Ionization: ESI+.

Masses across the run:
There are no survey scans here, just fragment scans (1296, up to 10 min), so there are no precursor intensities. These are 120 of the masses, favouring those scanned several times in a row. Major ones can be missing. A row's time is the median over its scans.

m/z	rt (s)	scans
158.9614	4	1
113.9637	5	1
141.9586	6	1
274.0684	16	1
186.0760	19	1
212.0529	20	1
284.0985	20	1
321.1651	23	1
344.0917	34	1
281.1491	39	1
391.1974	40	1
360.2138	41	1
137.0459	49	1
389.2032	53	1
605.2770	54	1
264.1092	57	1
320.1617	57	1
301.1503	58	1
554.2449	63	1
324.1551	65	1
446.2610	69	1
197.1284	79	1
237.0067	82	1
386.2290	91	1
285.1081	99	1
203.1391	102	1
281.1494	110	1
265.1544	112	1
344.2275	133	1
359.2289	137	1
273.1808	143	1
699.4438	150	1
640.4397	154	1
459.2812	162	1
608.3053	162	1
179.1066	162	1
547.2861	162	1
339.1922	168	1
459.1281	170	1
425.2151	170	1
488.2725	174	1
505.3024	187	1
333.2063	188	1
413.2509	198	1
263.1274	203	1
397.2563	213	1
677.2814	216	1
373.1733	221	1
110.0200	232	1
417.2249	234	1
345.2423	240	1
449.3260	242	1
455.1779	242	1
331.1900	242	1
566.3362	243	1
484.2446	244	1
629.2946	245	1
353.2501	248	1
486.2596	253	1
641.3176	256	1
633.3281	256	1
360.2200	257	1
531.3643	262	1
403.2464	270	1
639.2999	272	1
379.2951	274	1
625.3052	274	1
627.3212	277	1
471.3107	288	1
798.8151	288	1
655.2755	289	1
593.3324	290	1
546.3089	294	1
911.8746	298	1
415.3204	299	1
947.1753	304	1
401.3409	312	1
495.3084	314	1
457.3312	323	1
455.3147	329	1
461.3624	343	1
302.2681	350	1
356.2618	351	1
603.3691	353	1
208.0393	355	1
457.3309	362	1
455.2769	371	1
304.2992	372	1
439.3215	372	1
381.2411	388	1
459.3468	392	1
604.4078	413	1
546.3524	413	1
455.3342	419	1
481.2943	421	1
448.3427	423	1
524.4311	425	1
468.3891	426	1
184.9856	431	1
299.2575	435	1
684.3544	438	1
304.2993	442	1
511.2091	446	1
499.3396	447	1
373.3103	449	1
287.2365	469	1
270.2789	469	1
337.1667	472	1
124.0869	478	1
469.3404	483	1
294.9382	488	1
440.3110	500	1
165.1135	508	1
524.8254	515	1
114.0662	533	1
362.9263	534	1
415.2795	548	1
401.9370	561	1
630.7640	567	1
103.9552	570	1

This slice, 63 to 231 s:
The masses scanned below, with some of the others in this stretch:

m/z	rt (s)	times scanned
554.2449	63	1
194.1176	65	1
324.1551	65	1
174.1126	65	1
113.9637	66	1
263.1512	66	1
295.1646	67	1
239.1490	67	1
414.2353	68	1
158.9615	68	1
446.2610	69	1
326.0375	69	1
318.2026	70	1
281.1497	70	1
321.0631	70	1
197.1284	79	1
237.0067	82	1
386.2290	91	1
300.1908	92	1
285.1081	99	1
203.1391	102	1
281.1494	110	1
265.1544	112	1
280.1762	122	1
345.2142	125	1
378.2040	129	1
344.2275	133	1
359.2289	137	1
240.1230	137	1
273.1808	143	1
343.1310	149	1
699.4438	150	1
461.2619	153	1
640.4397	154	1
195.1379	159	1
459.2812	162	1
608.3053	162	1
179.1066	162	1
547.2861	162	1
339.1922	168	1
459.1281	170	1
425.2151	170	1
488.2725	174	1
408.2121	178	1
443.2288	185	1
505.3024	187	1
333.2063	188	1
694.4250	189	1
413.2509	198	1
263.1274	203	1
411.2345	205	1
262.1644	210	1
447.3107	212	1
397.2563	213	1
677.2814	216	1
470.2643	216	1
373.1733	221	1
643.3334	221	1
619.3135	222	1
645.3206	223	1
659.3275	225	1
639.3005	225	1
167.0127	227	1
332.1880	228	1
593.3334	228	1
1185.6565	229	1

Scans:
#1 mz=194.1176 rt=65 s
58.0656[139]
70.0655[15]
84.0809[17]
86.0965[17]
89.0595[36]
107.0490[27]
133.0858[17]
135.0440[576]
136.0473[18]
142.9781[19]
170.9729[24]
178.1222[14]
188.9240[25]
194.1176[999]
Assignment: [M]+ of C11H16NO2; best candidate, uncertain: (4-carboxyphenyl)methyl-trimethylazanium, C[N+](C)(C)Cc1ccc(C(=O)O)cc1. Estimated probability 0.56.
Possible structures for C11H16NO2 [M]+ (probability):
(4-carboxyphenyl)methyl-trimethylazanium, C[N+](C)(C)Cc1ccc(C(=O)O)cc1, p=0.56
(3-carboxyphenyl)methyl-trimethylazanium, C[N+](C)(C)Cc1cccc(C(=O)O)c1, p=0.06
something else, p=0.38
Peak formulas, by exact mass:
m/z 194.1176 precursor
m/z 135.0440 C8H7O2+
m/z 107.0490 C7H7O+
m/z 58.0656 C3H8N+

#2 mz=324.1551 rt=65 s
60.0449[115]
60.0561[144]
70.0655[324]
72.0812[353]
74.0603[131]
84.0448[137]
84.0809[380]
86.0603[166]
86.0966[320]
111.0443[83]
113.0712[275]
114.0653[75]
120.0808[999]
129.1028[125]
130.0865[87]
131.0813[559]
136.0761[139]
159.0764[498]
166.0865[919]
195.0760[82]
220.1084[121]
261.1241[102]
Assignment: [M+H]+ of C15H21N3O5; probably Ala-Ser-Phe, CC(N)C(=O)NC(CO)C(=O)NC(Cc1ccccc1)C(=O)O or a near isomer. Estimated probability 0.74. Likely class: Polypeptides.
Peak formulas, by exact mass:
m/z 261.1241 C14H17N2O3+
m/z 220.1084 C11H14N3O2+
m/z 195.0760 C9H11N2O3+
m/z 166.0865 C9H12NO2+
m/z 159.0764 C6H11N2O3+
m/z 136.0761 C8H10NO+
m/z 131.0813 C5H11N2O2+
m/z 130.0865 C6H12NO2+
m/z 129.1028 C6H13N2O+
m/z 120.0808 C8H10N+
m/z 114.0653 C4H8N3O+
m/z 113.0712 C5H9N2O+
m/z 111.0443 C6H7O2+
m/z 86.0966 C5H12N+
m/z 86.0603 C4H8NO+
m/z 84.0809 C5H10N+
m/z 84.0448 C4H6NO+
m/z 74.0603 C3H8NO+
m/z 72.0812 C4H10N+
m/z 70.0655 C4H8N+
m/z 60.0449 C2H6NO+

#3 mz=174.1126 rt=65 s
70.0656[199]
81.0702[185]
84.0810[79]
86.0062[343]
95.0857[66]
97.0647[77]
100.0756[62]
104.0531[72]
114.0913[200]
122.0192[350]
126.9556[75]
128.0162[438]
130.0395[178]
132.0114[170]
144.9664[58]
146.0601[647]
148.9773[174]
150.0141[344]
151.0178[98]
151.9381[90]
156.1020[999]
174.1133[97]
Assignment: Ion C8H16NO3+, likely [M+H]+ of C8H15NO3; structure open. Some main peaks are unassigned, so the spectrum may be mixed.

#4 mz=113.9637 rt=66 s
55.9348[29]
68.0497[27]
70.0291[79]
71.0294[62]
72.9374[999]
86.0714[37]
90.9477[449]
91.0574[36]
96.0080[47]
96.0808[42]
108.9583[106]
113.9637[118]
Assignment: Reads as iron adduct ion (FeC2H4NO+). Estimated probability 0.97.

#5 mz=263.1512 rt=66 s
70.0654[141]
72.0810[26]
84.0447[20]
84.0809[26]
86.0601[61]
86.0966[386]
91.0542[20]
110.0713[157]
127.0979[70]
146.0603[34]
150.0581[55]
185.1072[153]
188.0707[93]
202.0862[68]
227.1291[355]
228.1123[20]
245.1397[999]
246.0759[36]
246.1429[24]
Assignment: Tentative formulas, best first: C13H19N4O2+ 0.57. Top candidate: [M+H]+ of C13H18N4O2. Assuming C13H19N4O2+: peaks explained: 245.1397 C13H17N4O+, 227.1291 C13H15N4+, 202.0862 C12H12NO2+, 188.0707 C11H10NO2+, 185.1072 C12H13N2+, 127.0979 C5H11N4+, 110.0713 C5H8N3+, 86.0966 C5H12N+, 86.0601 C4H8NO+, 70.0654 C4H8N+. Mass differences fit H2O to 245.1397, 2 H2O to 227.1291.

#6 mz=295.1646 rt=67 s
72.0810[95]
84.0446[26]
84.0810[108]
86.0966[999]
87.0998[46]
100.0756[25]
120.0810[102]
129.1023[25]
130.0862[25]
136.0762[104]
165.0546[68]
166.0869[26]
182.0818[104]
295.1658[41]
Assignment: Tentatively H-Leu-Tyr-OH, CC(C)CC(N)C(=O)NC(Cc1ccc(O)cc1)C(=O)O or a related isomer (C15H22N2O4, [M+H]+). Estimated probability 0.54. Likely class: Carboxylic acids and derivatives.
Peak formulas, by exact mass:
m/z 295.1658 precursor
m/z 182.0818 C9H12NO3+
m/z 165.0546 C9H9O3+
m/z 136.0762 C8H10NO+
m/z 120.0810 C8H10N+
m/z 86.0966 C5H12N+
m/z 84.0810 C5H10N+
m/z 72.0810 C4H10N+

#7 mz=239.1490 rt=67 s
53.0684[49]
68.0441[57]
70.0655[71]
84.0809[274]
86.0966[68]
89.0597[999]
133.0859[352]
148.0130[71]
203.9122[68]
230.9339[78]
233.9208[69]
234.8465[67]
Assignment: Fragments with one fitting formula: 133.0859 C6H13O3+, 89.0597 C4H9O2+, 86.0966 C5H12N+, 84.0809 C5H10N+, 70.0655 C4H8N+.

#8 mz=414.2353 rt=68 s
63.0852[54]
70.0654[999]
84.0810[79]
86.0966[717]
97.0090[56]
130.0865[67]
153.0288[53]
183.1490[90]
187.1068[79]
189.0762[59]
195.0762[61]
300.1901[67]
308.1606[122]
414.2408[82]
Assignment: Ion C18H32N5O6+, likely [M+H]+ of C18H31N5O6; structure open. Estimated probability 0.89. Likely class: Polypeptides.
Peak formulas, by exact mass:
m/z 308.1606 C15H22N3O4+
m/z 195.0762 C9H11N2O3+
m/z 183.1490 C10H19N2O+
m/z 153.0288 C6H5N2O3+
m/z 130.0865 C6H12NO2+
m/z 86.0966 C5H12N+
m/z 84.0810 C5H10N+
m/z 70.0654 C4H8N+

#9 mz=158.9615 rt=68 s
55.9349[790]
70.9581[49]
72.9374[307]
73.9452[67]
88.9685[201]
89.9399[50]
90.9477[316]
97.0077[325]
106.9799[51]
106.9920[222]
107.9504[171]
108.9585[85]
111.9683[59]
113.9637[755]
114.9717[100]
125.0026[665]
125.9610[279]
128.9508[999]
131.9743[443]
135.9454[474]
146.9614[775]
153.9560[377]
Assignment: Likely salt cluster ion. Estimated probability 0.80.

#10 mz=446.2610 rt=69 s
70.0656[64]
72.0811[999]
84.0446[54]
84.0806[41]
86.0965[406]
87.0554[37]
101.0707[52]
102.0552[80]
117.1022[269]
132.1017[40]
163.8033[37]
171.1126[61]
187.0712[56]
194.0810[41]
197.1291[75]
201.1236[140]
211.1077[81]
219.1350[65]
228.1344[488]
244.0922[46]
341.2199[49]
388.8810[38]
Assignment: Ion C19H36N5O7+, likely [M+H]+ of C19H35N5O7; structure open. Estimated probability 0.76.
Peak formulas, by exact mass:
m/z 244.0922 C9H14N3O5+
m/z 228.1344 C10H18N3O3+
m/z 219.1350 C9H19N2O4+
m/z 211.1077 C10H15N2O3+
m/z 201.1236 C9H17N2O3+
m/z 197.1291 C10H17N2O2+
m/z 194.0810 C10H12NO3+
m/z 187.0712 C7H11N2O4+
m/z 171.1126 C8H15N2O2+
m/z 132.1017 C6H14NO2+
m/z 117.1022 C5H13N2O+
m/z 102.0552 C4H8NO2+
m/z 101.0707 C4H9N2O+
m/z 86.0965 C5H12N+
m/z 84.0806 C5H10N+
m/z 84.0446 C4H6NO+
m/z 72.0811 C4H10N+
m/z 70.0656 C4H8N+

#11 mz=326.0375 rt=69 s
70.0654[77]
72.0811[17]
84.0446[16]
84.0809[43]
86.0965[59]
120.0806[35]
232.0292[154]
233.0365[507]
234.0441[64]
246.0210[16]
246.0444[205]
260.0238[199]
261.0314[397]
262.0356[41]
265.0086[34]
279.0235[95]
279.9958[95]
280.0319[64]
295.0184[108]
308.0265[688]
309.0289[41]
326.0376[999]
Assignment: Likely Urothion, CSc1c(C(O)CO)sc2nc3nc(N)[nH]c(=O)c3nc12 (C11H11N5O3S2, [M+H]+). Estimated probability 0.77. Likely class: Pteridines and derivatives.
Possible structures for C11H11N5O3S2 [M+H]+ (probability):
Urothion, CSc1c(C(O)CO)sc2nc3nc(N)[nH]c(=O)c3nc12, p=0.77
something else, p=0.23
Peak formulas, by exact mass:
m/z 326.0376 precursor
m/z 308.0265 C11H10N5O2S2+
m/z 295.0184 C10H9N5O2S2+•
m/z 280.0319 C10H10N5OS2+
m/z 279.9958 C9H6N5O2S2+
m/z 279.0235 C10H9N5OS2+•
m/z 261.0314 C10H7N5O2S+•
m/z 260.0238 C10H6N5O2S+
m/z 246.0444 C10H8N5OS+
m/z 234.0441 C9H8N5OS+
m/z 233.0365 C9H7N5OS+•
m/z 232.0292 C9H6N5OS+
m/z 120.0806 C8H10N+
m/z 70.0654 C4H8N+

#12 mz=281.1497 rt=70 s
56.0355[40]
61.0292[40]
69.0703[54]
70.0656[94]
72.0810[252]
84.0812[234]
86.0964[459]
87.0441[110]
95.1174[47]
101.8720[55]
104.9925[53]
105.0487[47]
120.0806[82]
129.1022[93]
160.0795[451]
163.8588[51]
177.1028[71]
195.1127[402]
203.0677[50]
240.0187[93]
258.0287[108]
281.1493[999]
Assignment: Tentative composition C14H21N2O4+. A better scan would help confirm this. Estimated probability 0.76.
Peak formulas, by exact mass:
m/z 281.1493 precursor
m/z 195.1127 C10H15N2O2+
m/z 177.1028 C10H13N2O+
m/z 129.1022 C6H13N2O+
m/z 120.0806 C8H10N+
m/z 87.0441 C4H7O2+
m/z 86.0964 C5H12N+
m/z 84.0812 C5H10N+
m/z 72.0810 C4H10N+
m/z 70.0656 C4H8N+
m/z 69.0703 C5H9+
m/z 61.0292 C2H5O2+

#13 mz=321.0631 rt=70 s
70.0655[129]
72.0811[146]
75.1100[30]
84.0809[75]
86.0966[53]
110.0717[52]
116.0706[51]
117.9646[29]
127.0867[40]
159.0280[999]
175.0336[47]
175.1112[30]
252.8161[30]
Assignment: [M+Na]+ of C11H14N4O4S; best candidate, uncertain: 5'-Methylthioinosine, CSCC1OC(n2cnc3c(=O)[nH]cnc32)C(O)C1O. Estimated probability 0.53.
Possible structures for C11H14N4O4S [M+Na]+ (probability):
5'-Methylthioinosine, CSCC1OC(n2cnc3c(=O)[nH]cnc32)C(O)C1O, p=0.53
CC1(n2cnc3c(=O)[nH]cnc32)OC(CO)C(O)C1S, p=0.05
CSC1OC(Cn2cnc3c(=O)[nH]cnc32)C(O)C1O, p=0.04
something else, p=0.38
Peak formulas, by exact mass:
m/z 159.0280 C5H4N4NaO+
m/z 116.0706 C5H10NO2+
m/z 110.0717 C5H8N3+
m/z 86.0966 C5H12N+
m/z 84.0809 C5H10N+
m/z 72.0811 C4H10N+
m/z 70.0655 C4H8N+

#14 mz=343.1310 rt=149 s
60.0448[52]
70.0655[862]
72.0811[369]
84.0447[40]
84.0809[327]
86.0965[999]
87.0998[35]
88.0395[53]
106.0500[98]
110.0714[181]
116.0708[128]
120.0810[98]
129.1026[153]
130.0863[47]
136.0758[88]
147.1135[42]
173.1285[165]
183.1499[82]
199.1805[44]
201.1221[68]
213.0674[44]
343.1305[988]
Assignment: Fragments with one fitting formula: 173.1285 C8H17N2O2+, 136.0758 C8H10NO+, 129.1026 C6H13N2O+, 120.0810 C8H10N+, 116.0708 C5H10NO2+, 110.0714 C5H8N3+, 106.0500 C3H8NO3+, 88.0395 C3H6NO2+, 86.0965 C5H12N+, 84.0809 C5H10N+, 72.0811 C4H10N+, 70.0655 C4H8N+, 60.0448 C2H6NO+.

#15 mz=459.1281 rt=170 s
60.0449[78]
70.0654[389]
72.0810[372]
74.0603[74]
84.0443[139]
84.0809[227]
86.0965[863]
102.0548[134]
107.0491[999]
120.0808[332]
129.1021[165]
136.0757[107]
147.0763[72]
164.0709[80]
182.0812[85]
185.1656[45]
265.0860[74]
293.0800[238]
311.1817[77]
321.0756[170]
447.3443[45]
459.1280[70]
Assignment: Fragments with one fitting formula: 147.0763 C5H11N2O3+, 136.0757 C8H10NO+, 120.0808 C8H10N+, 107.0491 C7H7O+, 102.0548 C4H8NO2+, 86.0965 C5H12N+, 84.0809 C5H10N+, 84.0443 C4H6NO+, 74.0603 C3H8NO+, 72.0810 C4H10N+, 70.0654 C4H8N+, 60.0449 C2H6NO+.

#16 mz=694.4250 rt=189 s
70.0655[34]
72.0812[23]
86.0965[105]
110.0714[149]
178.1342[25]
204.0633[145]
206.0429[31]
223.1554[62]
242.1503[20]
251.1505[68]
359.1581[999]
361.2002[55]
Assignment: Tentative composition C32H56N9O8+. A better scan would help confirm this. Estimated probability 0.89.
Peak formulas, by exact mass:
m/z 251.1505 C12H19N4O2+
m/z 223.1554 C11H19N4O+
m/z 204.0633 C7H6N7O+
m/z 110.0714 C5H8N3+
m/z 86.0965 C5H12N+

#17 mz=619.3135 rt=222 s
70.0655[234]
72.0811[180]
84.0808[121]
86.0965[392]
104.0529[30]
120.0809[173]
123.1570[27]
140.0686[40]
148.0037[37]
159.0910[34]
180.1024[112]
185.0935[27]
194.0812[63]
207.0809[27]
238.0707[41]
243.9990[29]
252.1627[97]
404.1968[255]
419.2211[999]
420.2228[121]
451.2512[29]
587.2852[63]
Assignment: Tentative composition C34H43N4O7+. Estimated probability 0.61.
Peak formulas, by exact mass:
m/z 587.2852 C33H39N4O6+
m/z 419.2211 C27H31O4+
m/z 404.1968 C24H26N3O3+
m/z 238.0707 C11H12NO5+
m/z 194.0812 C10H12NO3+
m/z 180.1024 C10H14NO2+
m/z 120.0809 C8H10N+
m/z 86.0965 C5H12N+
m/z 84.0808 C5H10N+
m/z 72.0811 C4H10N+
m/z 70.0655 C4H8N+

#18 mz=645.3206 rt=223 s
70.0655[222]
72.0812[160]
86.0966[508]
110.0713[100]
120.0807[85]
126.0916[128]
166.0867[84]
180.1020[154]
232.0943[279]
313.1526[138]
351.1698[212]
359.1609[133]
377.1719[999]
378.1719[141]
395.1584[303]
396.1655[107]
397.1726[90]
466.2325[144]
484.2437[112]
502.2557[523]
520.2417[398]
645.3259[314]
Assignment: Fragments with one fitting formula: 126.0916 C7H12NO+, 120.0807 C8H10N+, 110.0713 C5H8N3+, 86.0966 C5H12N+, 72.0812 C4H10N+, 70.0655 C4H8N+.

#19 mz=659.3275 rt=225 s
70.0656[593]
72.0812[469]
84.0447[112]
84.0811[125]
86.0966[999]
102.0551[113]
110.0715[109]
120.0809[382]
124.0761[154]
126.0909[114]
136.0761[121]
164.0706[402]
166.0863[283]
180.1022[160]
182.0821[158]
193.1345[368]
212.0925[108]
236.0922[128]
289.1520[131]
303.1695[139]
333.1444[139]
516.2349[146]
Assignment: Fragments with one fitting formula: 136.0761 C8H10NO+, 124.0761 C7H10NO+, 120.0809 C8H10N+, 110.0715 C5H8N3+, 102.0551 C4H8NO2+, 86.0966 C5H12N+, 84.0811 C5H10N+, 84.0447 C4H6NO+, 72.0812 C4H10N+, 70.0656 C4H8N+.

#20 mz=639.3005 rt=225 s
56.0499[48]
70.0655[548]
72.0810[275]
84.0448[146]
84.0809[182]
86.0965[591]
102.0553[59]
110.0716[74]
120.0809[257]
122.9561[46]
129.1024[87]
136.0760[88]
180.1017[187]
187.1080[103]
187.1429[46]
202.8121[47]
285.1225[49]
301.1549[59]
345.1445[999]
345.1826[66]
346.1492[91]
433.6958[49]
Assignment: Fragments with one fitting formula: 136.0760 C8H10NO+, 129.1024 C6H13N2O+, 120.0809 C8H10N+, 102.0553 C4H8NO2+, 86.0965 C5H12N+, 84.0809 C5H10N+, 84.0448 C4H6NO+, 72.0810 C4H10N+, 70.0655 C4H8N+.

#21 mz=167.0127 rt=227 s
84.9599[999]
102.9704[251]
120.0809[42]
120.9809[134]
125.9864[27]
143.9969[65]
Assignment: Likely inorganic or metal-containing ion. Estimated probability 0.80.

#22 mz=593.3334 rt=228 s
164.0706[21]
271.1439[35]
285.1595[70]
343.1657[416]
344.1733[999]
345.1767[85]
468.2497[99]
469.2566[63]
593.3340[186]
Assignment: Ion C33H45N4O6+, likely [M+H]+ of C33H44N4O6; structure open. Estimated probability 0.74. Likely class: Tetrapyrroles and derivatives.
Possible structures for C33H44N4O6 [M+H]+ (probability):
CCC1=C(C)C(Cc2[nH]c(C=C3N=C(CC4NC(=O)C(C)C4CC)C(C)=C3CCC(=O)O)c(CCC(=O)O)c2C)NC1=O (in silico), p=0.16
something else, p=0.84
Peak formulas, by exact mass:
m/z 593.3340 precursor
m/z 468.2497 C26H34N3O5+
m/z 344.1733 C19H24N2O4+•
m/z 343.1657 C19H23N2O4+
m/z 285.1595 C17H21N2O2+

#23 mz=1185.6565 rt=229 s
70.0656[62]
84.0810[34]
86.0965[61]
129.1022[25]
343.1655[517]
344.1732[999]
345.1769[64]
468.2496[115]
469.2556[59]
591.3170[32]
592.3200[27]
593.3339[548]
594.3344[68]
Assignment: Appears at about the same time as scan 22, and together they fit one molecule, C33H44N4O6, as [M+H]+ there and [2M+H]+ here. That would make the ion C66H89N8O12+.
Peak formulas, by exact mass:
m/z 86.0965 C5H12N+
m/z 70.0656 C4H8N+

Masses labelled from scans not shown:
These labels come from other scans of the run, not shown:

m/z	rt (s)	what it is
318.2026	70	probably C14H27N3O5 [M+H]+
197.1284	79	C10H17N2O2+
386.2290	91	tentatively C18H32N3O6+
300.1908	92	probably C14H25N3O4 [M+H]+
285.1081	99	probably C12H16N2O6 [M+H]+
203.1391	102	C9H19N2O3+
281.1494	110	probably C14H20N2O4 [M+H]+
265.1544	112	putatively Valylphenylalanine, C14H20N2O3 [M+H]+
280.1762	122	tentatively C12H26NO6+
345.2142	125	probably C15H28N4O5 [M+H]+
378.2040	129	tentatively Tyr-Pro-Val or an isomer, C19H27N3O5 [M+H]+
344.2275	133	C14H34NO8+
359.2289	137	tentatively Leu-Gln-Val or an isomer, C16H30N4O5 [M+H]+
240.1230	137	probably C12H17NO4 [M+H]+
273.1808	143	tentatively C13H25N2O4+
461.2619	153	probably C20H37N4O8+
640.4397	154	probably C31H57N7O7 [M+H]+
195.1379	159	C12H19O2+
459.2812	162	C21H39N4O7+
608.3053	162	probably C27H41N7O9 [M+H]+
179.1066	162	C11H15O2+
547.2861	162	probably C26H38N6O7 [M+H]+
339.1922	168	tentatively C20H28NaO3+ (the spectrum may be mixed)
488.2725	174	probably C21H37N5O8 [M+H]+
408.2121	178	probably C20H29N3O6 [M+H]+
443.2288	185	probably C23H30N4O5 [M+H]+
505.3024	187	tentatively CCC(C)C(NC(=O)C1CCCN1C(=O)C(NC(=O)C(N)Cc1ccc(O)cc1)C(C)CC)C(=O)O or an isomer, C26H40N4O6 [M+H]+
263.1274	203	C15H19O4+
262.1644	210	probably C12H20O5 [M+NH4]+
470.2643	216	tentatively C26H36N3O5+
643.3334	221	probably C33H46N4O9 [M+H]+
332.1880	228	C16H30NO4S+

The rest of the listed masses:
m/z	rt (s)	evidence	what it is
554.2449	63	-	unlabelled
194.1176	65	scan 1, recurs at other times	tentatively (4-carboxyphenyl)methyl-trimethylazanium, C11H16NO2 [M]+, usually a lab contaminant (perhaps background, or a peak's tail)
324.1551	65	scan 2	likely Ala-Ser-Phe or an isomer, C15H21N3O5 [M+H]+
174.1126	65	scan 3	probably C8H15NO3 [M+H]+ (the spectrum may be mixed)
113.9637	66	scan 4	probably an iron adduct ion
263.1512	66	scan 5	unlabelled
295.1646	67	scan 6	tentatively H-Leu-Tyr-OH or an isomer, C15H22N2O4 [M+H]+
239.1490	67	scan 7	unlabelled
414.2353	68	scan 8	probably C18H31N5O6 [M+H]+
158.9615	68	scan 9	probably a salt cluster ion
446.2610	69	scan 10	probably C19H35N5O7 [M+H]+
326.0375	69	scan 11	likely Urothion, C11H11N5O3S2 [M+H]+
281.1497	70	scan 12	tentatively C14H21N2O4+
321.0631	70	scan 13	tentatively 5'-Methylthioinosine, C11H14N4O4S [M+Na]+
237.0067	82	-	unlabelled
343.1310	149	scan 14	unlabelled
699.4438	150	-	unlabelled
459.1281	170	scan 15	unlabelled
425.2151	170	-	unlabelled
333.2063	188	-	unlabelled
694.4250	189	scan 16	tentatively C32H56N9O8+
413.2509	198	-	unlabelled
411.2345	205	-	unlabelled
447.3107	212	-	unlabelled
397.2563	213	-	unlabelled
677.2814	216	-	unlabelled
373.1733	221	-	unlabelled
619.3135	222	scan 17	tentatively C34H43N4O7+
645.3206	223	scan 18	unlabelled
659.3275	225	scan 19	unlabelled
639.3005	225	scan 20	unlabelled
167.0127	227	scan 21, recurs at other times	probably an inorganic or metal-containing ion (perhaps background, or a peak's tail)
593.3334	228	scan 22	probably C33H44N4O6 [M+H]+
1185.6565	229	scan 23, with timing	probably [2M+H]+ of the molecule that gives 593.3334 (C33H44N4O6)

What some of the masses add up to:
- At 228 s, 2 masses probably come from one molecule, C33H44N4O6: 593.3334 [M+H]+ and 1185.6565 [2M+H]+.